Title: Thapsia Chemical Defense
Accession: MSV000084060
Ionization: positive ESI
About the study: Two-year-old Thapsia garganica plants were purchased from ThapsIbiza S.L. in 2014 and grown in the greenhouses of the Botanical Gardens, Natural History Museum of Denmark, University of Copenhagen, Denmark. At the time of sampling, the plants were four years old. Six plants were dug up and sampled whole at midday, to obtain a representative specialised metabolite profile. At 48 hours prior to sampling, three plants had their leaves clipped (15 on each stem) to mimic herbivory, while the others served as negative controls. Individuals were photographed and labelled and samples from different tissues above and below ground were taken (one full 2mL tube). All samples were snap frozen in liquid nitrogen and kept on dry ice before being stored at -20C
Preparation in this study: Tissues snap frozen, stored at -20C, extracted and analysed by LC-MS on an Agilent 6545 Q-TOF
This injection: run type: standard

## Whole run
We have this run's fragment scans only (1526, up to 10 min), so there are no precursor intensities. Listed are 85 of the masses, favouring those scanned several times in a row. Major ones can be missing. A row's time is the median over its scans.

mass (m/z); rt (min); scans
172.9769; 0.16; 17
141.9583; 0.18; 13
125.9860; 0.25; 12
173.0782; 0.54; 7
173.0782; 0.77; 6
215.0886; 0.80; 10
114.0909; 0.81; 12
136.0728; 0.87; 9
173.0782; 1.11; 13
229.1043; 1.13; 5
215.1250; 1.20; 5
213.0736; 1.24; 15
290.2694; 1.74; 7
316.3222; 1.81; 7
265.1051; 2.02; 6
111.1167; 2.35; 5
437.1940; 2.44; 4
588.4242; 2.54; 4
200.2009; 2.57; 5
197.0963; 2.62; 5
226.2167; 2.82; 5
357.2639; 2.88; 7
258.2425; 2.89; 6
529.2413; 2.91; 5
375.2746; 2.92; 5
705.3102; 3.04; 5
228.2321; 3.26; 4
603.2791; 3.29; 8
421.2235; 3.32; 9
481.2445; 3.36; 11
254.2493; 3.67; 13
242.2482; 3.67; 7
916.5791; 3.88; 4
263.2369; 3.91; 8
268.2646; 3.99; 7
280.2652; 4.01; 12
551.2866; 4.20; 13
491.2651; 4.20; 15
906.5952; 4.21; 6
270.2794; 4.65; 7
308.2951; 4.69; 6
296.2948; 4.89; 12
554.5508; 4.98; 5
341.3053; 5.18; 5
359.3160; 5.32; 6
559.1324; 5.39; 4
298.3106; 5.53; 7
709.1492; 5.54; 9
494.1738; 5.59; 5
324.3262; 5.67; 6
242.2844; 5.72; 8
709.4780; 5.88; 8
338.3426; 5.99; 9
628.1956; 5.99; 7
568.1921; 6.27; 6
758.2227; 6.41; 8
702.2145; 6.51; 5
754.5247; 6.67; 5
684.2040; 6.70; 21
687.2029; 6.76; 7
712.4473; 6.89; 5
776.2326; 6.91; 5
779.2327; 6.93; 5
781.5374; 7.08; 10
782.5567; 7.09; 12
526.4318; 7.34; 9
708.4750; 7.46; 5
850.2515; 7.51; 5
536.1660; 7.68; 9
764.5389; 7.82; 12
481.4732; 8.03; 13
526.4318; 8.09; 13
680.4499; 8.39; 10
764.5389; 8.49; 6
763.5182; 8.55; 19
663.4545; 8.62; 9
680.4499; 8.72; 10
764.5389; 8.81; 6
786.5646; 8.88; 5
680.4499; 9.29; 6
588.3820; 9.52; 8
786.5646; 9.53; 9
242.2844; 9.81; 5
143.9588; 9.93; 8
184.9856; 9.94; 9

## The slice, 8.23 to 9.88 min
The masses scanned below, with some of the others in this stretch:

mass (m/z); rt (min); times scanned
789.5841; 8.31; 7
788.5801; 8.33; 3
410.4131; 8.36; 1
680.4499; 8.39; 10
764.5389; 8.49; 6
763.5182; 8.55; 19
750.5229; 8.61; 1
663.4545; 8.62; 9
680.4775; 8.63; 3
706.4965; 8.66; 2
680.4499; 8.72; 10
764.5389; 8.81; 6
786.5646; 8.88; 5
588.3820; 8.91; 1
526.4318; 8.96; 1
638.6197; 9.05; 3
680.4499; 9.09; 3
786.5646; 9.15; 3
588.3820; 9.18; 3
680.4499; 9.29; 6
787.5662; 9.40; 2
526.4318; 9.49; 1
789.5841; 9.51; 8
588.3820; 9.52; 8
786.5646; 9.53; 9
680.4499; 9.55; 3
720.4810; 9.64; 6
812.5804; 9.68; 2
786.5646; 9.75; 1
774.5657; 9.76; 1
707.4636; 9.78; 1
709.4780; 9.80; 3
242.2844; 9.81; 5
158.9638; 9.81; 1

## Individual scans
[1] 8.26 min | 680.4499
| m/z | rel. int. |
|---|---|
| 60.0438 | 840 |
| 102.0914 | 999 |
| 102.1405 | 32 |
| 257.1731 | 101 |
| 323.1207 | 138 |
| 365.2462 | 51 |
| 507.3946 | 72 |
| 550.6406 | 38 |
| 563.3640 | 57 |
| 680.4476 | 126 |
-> A weak lead: PS 28:0, C34H66NO10P, [M+H]+. A better scan would help confirm this.
Peaks: 680.4476 precursor; 507.3946 C31H56O3P+; 257.1731 C14H25O4+; 102.0914 C5H12NO+; 60.0438 C2H6NO+

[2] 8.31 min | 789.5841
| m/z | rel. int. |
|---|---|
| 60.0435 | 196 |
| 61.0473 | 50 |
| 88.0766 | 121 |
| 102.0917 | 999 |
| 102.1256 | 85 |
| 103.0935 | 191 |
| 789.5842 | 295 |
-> By mass alone: 102.0917 C5H12NO+, 88.0766 C4H10NO+, 60.0435 C2H6NO+. No confident formula. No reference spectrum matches.

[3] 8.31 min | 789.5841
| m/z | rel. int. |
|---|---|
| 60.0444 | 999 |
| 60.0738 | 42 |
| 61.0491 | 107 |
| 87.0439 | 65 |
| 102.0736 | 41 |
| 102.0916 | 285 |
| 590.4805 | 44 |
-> By mass alone: 102.0916 C5H12NO+, 87.0439 C4H7O2+, 60.0444 C2H6NO+. No confident formula. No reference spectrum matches.

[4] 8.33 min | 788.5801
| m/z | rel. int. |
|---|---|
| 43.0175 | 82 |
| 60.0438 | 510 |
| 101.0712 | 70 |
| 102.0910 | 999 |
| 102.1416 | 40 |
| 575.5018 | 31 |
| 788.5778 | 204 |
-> By mass alone: 101.0712 C4H9N2O+, 60.0438 C2H6NO+, 43.0175 C2H3O+. No confident formula. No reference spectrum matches.

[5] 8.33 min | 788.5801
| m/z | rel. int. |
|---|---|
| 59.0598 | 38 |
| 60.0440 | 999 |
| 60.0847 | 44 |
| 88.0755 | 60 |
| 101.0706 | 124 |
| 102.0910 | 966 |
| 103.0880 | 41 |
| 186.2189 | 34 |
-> By mass alone: 101.0706 C4H9N2O+, 88.0755 C4H10NO+, 60.0440 C2H6NO+. No confident formula. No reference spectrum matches.

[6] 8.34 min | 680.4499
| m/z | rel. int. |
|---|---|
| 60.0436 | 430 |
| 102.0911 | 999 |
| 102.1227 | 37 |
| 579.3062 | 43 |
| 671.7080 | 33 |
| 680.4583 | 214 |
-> A weak lead: PS 28:0, C34H66NO10P, [M+H]+. A better scan would help confirm this.
Peaks: 102.0911 C5H12NO+; 60.0436 C2H6NO+

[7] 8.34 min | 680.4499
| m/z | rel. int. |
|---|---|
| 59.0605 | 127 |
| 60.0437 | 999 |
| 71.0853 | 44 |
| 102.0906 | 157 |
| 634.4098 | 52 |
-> A weak lead: PS 28:0, C34H66NO10P, [M+H]+. A better scan would help confirm this.
Peaks: 634.4098 C32H61NO9P+ (C2H6O lost); 102.0906 C5H12NO+; 71.0853 C5H11+; 60.0437 C2H6NO+

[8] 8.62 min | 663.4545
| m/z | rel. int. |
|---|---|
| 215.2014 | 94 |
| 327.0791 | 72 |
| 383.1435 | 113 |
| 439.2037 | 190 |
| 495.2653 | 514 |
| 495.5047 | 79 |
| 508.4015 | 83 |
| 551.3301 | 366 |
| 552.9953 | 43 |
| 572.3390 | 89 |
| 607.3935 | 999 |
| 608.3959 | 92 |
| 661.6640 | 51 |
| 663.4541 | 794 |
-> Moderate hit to Tris(2,4-di-tert-butylphenyl)phosphate, CC(C)(C)c1ccc(OP(=O)(Oc2ccc(C(C)(C)C)cc2C(C)(C)C)Oc2ccc(C(C)(C)C)cc2C(C)(C)C)c(C(C)(C)C)c1; C42H63O4P as [M+H]+. The formula is firmer than the structure. Class: Organic phosphoric acids and derivatives.
Peaks: 663.4541 precursor; 607.3935 C38H56O4P+ (C4H8 lost); 551.3301 C34H48O4P+ (C8H16 lost); 495.2653 C30H40O4P+ (C12H24 lost); 439.2037 C26H32O4P+

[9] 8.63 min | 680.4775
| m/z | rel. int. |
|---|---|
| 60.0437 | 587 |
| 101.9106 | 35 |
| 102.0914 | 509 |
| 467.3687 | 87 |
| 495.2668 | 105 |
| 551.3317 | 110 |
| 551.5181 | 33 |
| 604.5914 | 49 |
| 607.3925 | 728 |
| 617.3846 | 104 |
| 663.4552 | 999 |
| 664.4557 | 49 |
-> Appears at about the same time as scan 8, and the two masses fit one molecule, C42H63O4P, as [M+H]+ there and [M+NH4]+ here. So this ion is probably C42H67NO4P+.
Peaks: 663.4552 C42H64O4P+ (NH3 lost); 607.3925 C38H56O4P+ (C4H11N lost); 495.2668 C30H40O4P+ (C12H27N lost); 467.3687 C35H47+

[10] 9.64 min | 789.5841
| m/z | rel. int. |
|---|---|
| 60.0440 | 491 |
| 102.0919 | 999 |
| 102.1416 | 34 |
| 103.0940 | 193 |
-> By mass alone: 102.0919 C5H12NO+, 60.0440 C2H6NO+. No confident formula. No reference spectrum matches.

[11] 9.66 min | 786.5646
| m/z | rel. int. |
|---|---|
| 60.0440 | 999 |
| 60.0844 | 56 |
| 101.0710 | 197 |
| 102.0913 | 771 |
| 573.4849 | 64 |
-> By mass alone: 101.0710 C4H9N2O+, 60.0440 C2H6NO+. No confident formula. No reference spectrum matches.

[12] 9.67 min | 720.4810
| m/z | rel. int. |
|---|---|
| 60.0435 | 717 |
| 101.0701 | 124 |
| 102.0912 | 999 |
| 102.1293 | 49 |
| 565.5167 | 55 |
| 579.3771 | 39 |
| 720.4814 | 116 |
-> By mass alone: 101.0701 C4H9N2O+, 60.0435 C2H6NO+. No confident formula. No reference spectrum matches.

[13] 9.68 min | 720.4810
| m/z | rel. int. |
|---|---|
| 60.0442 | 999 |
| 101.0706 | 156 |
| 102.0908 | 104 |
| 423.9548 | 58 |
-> By mass alone: 101.0706 C4H9N2O+, 60.0442 C2H6NO+. No confident formula. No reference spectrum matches.

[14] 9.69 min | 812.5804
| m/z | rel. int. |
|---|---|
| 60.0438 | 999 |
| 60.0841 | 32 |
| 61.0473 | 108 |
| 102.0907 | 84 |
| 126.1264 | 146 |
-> By mass alone: 126.1264 C8H16N+, 60.0438 C2H6NO+. No confident formula. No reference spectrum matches.

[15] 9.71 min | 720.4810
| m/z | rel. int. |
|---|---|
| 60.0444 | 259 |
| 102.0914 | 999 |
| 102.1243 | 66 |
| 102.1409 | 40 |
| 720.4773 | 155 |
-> By mass alone: 60.0444 C2H6NO+. Formula candidates: C37H71NO10P+, score 0.16. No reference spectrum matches.

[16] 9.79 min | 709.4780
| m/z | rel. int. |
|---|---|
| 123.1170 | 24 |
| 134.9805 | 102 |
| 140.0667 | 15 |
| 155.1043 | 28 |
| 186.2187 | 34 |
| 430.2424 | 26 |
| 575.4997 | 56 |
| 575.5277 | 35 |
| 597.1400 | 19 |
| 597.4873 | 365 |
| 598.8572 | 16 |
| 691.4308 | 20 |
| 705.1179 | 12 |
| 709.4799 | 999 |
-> The ion is C38H71NaO8P+.

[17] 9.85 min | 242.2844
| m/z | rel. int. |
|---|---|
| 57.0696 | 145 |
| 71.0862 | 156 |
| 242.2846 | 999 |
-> The ion is C16H36N+. Likely class: Organonitrogen compounds. A better scan would help confirm this.
Peaks: 242.2846 precursor; 71.0862 C5H11+ (C11H25N lost); 57.0696 C4H9+ (C12H27N lost)

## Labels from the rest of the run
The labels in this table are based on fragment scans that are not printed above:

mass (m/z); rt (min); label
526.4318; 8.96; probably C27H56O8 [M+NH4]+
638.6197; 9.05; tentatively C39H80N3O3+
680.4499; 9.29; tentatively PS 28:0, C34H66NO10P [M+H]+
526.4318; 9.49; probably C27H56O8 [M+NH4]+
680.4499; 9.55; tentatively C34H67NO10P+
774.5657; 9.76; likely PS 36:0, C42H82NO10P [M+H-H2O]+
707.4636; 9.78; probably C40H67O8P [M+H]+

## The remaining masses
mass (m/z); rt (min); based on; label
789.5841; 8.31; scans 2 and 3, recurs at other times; unlabelled (perhaps background, or a peak's tail)
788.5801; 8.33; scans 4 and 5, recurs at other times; unlabelled (perhaps background, or a peak's tail)
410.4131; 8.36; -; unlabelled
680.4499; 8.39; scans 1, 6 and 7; tentatively PS 28:0, C34H66NO10P [M+H]+
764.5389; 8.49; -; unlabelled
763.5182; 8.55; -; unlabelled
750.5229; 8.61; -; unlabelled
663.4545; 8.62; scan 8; tentatively Tris(2,4-di-tert-butylphenyl)phosphate or an isomer, C42H63O4P [M+H]+, usually a lab contaminant
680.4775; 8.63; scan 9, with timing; probably [M+NH4]+ of the molecule that gives 663.4545 (tentatively Tris(2,4-di-tert-butylphenyl)phosphate or an isomer), usually a lab contaminant
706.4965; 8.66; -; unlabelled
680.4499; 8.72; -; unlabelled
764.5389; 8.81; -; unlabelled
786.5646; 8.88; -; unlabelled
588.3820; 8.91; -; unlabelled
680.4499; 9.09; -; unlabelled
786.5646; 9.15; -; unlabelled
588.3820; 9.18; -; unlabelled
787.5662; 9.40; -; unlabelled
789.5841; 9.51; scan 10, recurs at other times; unlabelled (perhaps background, or a peak's tail)
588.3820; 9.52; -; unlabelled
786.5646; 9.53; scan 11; unlabelled
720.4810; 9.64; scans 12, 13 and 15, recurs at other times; unlabelled (perhaps background, or a peak's tail)
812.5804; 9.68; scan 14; unlabelled
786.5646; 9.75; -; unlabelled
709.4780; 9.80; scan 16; probably C38H71NaO8P+
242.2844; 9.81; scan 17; probably C16H36N+
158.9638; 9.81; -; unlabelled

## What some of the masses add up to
- At 8.62 min, 2 masses probably come from one molecule, tentatively Tris(2,4-di-tert-butylphenyl)phosphate or an isomer (C42H63O4P), usually a lab contaminant: 663.4545 [M+H]+ and 680.4775 [M+NH4]+.